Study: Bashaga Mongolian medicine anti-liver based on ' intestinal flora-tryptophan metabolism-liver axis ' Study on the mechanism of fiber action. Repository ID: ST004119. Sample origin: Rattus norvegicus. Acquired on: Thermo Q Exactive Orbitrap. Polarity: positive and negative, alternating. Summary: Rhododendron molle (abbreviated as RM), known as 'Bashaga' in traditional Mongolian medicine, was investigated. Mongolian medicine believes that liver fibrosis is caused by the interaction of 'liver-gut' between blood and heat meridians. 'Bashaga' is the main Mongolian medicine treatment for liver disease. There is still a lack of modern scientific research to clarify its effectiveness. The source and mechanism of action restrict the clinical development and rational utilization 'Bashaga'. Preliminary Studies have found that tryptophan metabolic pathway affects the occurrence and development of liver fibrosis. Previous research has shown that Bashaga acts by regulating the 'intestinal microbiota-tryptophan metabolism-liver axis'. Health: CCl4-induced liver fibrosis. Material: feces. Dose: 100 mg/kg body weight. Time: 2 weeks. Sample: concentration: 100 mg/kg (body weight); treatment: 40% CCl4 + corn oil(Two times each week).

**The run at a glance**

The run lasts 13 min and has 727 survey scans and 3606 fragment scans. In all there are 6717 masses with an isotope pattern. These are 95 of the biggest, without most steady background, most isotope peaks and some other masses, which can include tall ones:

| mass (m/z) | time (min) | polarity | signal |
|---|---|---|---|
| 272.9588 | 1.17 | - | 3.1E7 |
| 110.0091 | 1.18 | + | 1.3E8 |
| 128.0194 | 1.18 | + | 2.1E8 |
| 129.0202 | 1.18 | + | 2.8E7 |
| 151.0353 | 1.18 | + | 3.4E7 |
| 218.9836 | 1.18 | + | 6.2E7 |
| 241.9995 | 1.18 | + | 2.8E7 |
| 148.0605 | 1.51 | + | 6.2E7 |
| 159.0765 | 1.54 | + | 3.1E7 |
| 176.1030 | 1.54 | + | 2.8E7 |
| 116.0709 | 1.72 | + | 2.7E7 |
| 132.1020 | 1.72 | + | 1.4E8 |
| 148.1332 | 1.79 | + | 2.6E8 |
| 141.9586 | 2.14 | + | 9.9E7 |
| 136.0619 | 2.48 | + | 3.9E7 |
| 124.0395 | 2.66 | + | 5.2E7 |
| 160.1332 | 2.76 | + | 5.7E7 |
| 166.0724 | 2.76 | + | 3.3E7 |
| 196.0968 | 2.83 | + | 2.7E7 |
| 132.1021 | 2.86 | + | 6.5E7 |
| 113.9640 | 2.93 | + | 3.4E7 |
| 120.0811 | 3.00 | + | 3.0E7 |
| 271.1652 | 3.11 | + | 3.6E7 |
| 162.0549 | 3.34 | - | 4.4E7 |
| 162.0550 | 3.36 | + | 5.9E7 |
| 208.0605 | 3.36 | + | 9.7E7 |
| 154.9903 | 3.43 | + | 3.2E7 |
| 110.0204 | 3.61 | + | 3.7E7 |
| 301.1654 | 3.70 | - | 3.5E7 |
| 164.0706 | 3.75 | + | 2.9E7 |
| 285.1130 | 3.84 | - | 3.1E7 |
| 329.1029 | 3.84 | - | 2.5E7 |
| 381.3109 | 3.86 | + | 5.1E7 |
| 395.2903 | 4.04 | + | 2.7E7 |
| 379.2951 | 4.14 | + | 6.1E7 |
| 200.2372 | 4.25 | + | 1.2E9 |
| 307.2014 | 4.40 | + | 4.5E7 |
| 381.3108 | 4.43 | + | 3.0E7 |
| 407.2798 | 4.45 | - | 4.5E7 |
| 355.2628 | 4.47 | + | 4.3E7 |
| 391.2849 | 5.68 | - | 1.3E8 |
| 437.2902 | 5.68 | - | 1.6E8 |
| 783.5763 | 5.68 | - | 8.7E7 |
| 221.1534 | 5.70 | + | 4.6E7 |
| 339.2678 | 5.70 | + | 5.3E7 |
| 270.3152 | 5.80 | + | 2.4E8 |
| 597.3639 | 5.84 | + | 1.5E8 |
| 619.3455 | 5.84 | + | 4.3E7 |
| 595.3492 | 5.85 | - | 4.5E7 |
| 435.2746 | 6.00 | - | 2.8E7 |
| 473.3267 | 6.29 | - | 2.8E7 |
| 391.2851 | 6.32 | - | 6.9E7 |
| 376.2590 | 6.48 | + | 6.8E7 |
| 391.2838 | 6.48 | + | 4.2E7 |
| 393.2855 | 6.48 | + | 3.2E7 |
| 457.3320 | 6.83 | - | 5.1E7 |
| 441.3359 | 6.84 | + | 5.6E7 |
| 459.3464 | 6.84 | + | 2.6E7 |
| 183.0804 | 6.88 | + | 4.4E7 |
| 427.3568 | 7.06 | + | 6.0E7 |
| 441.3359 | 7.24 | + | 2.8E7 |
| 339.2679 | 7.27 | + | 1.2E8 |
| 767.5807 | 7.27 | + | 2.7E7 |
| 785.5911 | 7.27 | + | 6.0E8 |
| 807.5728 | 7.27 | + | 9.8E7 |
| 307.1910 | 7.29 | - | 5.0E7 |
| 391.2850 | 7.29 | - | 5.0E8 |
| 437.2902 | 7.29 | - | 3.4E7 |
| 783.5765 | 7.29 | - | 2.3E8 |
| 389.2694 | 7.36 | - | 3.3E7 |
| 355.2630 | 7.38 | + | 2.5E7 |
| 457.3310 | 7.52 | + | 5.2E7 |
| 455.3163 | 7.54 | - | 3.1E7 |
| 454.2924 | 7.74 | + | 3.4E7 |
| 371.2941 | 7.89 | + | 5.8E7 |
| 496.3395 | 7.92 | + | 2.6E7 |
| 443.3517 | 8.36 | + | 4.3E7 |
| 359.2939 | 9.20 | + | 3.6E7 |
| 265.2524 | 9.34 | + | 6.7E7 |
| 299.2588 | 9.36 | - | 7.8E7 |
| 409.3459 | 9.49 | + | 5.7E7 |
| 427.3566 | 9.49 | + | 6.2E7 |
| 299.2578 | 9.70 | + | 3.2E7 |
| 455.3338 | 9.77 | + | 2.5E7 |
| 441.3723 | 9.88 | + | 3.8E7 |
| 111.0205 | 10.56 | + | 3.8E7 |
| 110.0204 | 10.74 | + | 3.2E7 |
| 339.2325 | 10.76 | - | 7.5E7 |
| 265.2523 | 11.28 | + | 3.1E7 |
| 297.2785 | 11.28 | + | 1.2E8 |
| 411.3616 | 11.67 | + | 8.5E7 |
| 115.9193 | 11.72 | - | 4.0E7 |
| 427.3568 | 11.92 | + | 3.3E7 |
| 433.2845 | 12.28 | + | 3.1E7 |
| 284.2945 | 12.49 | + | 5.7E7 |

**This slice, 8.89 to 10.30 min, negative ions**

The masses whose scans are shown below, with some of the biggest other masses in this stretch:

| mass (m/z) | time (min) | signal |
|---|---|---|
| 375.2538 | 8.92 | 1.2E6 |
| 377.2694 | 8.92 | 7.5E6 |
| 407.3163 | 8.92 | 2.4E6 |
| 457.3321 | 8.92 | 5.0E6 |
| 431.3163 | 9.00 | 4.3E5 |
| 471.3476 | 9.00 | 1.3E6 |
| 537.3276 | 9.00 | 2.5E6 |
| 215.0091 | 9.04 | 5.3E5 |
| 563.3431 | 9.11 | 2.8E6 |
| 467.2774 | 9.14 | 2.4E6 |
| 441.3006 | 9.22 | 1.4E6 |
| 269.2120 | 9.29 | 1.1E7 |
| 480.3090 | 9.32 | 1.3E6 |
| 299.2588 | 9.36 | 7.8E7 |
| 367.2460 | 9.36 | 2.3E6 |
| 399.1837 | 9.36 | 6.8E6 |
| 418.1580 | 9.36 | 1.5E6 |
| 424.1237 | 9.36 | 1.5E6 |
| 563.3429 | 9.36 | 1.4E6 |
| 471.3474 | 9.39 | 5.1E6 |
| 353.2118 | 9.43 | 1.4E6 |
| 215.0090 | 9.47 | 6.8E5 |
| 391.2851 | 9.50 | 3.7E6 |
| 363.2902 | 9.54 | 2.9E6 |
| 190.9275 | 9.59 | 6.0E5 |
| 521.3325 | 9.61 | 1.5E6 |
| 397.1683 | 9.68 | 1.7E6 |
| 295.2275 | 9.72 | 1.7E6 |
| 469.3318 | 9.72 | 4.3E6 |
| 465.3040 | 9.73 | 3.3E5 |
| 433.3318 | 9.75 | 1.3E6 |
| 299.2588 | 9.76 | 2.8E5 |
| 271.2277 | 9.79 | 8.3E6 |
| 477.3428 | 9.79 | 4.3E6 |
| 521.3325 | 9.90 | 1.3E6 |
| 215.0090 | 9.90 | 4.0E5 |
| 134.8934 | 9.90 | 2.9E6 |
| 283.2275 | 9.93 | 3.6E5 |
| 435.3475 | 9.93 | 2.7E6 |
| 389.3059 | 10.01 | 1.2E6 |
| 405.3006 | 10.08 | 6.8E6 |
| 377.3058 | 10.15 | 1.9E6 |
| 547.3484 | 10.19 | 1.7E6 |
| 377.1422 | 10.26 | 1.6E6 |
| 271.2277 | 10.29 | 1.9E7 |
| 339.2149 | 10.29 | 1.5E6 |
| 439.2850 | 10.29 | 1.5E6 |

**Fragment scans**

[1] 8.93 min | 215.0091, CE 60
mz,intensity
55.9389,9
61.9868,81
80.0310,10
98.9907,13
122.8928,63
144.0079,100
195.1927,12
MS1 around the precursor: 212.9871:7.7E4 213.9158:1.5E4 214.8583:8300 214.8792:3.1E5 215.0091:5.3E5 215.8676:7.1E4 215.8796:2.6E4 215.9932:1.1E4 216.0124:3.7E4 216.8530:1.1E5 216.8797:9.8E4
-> Reads as inorganic or metal-containing ion. (p = 0.80)

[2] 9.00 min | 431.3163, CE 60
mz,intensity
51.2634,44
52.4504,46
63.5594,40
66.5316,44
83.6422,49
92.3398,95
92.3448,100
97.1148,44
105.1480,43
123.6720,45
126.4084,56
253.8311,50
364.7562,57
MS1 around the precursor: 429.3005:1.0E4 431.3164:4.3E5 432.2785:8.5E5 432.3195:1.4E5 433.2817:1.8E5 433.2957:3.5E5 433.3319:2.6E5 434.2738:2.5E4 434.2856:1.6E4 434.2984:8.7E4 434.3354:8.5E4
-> Tentative composition C27H43O4-. Some main peaks are unassigned, so the spectrum may be mixed.

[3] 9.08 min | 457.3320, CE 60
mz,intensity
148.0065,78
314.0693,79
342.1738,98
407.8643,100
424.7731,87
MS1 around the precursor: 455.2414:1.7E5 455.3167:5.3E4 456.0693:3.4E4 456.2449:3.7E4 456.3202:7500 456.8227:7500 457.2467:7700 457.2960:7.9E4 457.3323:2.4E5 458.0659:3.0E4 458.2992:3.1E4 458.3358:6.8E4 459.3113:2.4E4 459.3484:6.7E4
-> Tentative composition C29H45O4-. Some main peaks are unassigned, so the spectrum may be mixed.

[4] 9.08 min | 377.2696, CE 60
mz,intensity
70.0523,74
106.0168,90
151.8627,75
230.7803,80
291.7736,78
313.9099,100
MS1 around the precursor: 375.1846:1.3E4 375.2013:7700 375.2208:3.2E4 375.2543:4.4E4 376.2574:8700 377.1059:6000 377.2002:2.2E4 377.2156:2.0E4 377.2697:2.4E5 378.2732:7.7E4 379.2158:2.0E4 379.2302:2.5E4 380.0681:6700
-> Tentative composition C23H37O4-. Some main peaks are unassigned, so the spectrum may be mixed.

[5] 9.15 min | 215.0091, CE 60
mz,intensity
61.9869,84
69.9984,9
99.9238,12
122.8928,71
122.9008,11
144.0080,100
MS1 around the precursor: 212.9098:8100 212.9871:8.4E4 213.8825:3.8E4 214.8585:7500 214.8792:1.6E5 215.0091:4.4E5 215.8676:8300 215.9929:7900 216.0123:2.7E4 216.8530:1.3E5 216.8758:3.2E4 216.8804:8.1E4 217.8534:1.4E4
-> Reads as inorganic or metal-containing ion. (p = 0.80)

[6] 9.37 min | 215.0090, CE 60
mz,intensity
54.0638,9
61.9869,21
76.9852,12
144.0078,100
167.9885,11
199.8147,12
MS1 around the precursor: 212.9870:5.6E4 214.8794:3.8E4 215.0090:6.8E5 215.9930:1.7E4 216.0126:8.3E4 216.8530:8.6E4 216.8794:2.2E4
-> Reads as inorganic or metal-containing ion. This scan alone may not settle the call. (p = 0.78)

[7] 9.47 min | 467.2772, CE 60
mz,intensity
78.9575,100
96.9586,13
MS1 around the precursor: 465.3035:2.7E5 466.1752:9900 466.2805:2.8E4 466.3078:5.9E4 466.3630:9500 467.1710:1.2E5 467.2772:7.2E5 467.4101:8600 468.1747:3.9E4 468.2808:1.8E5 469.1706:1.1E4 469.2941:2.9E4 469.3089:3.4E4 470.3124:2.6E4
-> Tentative composition C22H44O8P-. Some main peaks are unassigned, so the spectrum may be mixed.

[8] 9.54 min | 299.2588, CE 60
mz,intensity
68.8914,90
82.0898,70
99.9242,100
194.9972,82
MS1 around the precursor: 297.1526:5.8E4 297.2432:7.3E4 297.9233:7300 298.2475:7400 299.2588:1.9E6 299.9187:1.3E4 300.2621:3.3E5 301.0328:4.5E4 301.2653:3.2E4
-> Composition C18H35O3-; not identified further. Some main peaks are unassigned, so the spectrum may be mixed.

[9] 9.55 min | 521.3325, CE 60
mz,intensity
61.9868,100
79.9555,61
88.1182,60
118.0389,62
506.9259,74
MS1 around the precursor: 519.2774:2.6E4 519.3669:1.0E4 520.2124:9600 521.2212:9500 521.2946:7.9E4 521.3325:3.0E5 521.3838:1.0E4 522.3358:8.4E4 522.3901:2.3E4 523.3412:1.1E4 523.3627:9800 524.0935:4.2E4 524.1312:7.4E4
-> Tentative composition C26H49O10-. This scan alone may not settle the call. Some main peaks are unassigned, so the spectrum may be mixed.

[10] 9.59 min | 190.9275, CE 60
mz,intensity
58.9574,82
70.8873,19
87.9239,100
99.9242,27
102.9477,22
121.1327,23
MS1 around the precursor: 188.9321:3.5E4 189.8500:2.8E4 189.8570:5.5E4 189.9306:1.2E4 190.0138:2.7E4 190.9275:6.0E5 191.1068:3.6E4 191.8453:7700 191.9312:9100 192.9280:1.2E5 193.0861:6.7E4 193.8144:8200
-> Reads as inorganic or metal-containing ion. (p = 0.80)

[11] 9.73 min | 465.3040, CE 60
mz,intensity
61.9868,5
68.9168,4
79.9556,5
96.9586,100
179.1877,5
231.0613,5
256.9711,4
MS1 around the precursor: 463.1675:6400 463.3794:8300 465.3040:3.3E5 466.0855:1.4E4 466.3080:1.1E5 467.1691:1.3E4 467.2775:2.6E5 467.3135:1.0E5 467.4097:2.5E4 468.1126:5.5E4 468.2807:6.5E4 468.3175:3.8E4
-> Composition C27H45O4S-; not identified further. Some main peaks are unassigned, so the spectrum may be mixed.

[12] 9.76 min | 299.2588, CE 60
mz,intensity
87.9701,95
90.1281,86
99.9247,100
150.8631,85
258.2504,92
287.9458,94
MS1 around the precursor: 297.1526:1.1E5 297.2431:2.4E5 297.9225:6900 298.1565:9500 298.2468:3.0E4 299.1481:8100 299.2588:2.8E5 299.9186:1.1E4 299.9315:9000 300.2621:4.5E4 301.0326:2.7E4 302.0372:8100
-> Composition C18H35O3-; not identified further. Some main peaks are unassigned, so the spectrum may be mixed.

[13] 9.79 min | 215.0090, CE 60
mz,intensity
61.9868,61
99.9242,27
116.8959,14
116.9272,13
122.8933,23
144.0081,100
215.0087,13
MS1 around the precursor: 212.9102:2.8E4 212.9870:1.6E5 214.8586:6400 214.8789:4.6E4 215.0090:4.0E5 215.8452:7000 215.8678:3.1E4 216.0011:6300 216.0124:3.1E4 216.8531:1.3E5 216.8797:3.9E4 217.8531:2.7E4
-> Reads as inorganic or metal-containing ion. (p = 0.80)

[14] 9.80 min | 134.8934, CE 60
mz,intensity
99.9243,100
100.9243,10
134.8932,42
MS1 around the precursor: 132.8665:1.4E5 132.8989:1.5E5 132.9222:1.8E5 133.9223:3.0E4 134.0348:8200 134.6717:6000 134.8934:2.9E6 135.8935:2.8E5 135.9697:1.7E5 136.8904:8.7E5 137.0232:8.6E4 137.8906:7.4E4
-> Reads as inorganic or metal-containing ion. This scan alone may not settle the call. (p = 0.78)

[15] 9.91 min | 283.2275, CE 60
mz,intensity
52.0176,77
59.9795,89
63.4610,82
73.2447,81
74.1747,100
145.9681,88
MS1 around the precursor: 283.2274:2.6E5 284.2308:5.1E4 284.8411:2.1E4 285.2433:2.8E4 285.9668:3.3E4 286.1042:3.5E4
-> Tentative composition C17H31O3-. Some main peaks are unassigned, so the spectrum may be mixed.

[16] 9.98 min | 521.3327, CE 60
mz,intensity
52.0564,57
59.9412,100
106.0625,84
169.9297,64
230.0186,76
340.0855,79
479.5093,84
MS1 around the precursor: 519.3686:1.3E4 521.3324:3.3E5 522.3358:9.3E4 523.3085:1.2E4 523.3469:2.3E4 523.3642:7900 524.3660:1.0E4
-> Tentative composition C26H49O10-. This scan alone may not settle the call. Some main peaks are unassigned, so the spectrum may be mixed.

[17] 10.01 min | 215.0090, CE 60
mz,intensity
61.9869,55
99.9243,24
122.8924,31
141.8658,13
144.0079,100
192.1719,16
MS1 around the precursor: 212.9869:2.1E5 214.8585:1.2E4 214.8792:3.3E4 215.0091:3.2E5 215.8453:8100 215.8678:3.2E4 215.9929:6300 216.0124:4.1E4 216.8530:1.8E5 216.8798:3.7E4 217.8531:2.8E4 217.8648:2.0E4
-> Reads as inorganic or metal-containing ion. (p = 0.80)

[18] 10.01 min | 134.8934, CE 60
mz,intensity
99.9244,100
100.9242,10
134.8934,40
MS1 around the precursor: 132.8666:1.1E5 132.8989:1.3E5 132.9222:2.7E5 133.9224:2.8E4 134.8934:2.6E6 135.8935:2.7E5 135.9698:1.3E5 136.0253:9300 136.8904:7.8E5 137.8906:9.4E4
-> Reads as inorganic or metal-containing ion. (p = 0.80)

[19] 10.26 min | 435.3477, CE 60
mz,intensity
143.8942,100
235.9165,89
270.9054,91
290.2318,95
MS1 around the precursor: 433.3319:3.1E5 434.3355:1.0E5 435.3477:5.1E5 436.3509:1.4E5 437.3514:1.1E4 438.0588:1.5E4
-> Tentative composition C27H47O4-. Some main peaks are unassigned, so the spectrum may be mixed.

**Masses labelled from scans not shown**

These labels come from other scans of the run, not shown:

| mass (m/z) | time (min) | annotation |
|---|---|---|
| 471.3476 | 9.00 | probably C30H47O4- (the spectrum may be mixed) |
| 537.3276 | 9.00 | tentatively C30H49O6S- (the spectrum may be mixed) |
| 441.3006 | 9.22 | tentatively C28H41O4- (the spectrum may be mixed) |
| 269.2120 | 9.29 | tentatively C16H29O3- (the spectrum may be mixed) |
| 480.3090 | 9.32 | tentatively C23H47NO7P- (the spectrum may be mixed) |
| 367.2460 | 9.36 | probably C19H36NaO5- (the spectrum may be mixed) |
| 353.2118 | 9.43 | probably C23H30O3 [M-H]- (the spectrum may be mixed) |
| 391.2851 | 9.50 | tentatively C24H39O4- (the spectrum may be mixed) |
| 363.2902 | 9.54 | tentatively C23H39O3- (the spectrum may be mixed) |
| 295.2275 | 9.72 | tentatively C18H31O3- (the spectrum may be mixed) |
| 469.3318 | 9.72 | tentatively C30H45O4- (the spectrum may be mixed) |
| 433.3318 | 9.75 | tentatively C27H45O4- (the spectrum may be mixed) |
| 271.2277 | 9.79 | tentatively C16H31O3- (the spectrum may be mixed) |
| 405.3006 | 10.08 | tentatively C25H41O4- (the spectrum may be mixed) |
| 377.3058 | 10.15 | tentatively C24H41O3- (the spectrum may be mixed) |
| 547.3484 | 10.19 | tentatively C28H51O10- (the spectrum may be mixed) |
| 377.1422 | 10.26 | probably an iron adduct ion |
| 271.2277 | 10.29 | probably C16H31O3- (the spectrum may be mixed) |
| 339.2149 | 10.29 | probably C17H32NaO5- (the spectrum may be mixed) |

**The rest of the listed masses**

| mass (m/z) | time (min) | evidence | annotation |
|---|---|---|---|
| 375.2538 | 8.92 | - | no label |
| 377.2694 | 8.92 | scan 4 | tentatively C23H37O4- (the spectrum may be mixed) |
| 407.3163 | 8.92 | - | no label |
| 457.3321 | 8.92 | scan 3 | tentatively C29H45O4- (the spectrum may be mixed) |
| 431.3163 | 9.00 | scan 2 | tentatively C27H43O4- (the spectrum may be mixed) |
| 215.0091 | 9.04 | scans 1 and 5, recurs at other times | probably an inorganic or metal-containing ion (perhaps background, or a peak's tail) |
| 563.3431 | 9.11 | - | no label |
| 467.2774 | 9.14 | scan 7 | tentatively C22H44O8P- (the spectrum may be mixed) |
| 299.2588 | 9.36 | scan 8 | probably C18H35O3- (the spectrum may be mixed) |
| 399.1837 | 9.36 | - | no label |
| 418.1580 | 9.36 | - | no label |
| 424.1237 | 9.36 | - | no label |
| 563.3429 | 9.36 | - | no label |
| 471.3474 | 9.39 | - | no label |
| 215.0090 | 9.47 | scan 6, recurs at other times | probably an inorganic or metal-containing ion (perhaps background, or a peak's tail) |
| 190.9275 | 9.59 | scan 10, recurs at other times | probably an inorganic or metal-containing ion (perhaps background, or a peak's tail) |
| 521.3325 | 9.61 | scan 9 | tentatively C26H49O10- (the spectrum may be mixed) |
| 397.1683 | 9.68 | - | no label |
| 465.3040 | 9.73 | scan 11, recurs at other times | probably C27H45O4S- (the spectrum may be mixed) (perhaps background, or a peak's tail) |
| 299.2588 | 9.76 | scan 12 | probably C18H35O3- (the spectrum may be mixed) |
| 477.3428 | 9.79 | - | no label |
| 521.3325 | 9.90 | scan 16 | tentatively C26H49O10- (the spectrum may be mixed) |
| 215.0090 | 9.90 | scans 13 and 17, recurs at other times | probably an inorganic or metal-containing ion (perhaps background, or a peak's tail) |
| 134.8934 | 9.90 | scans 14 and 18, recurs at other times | probably an inorganic or metal-containing ion (perhaps background, or a peak's tail) |
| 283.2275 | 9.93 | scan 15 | tentatively C17H31O3- (the spectrum may be mixed) |
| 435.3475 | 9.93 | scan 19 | tentatively C27H47O4- (the spectrum may be mixed) |
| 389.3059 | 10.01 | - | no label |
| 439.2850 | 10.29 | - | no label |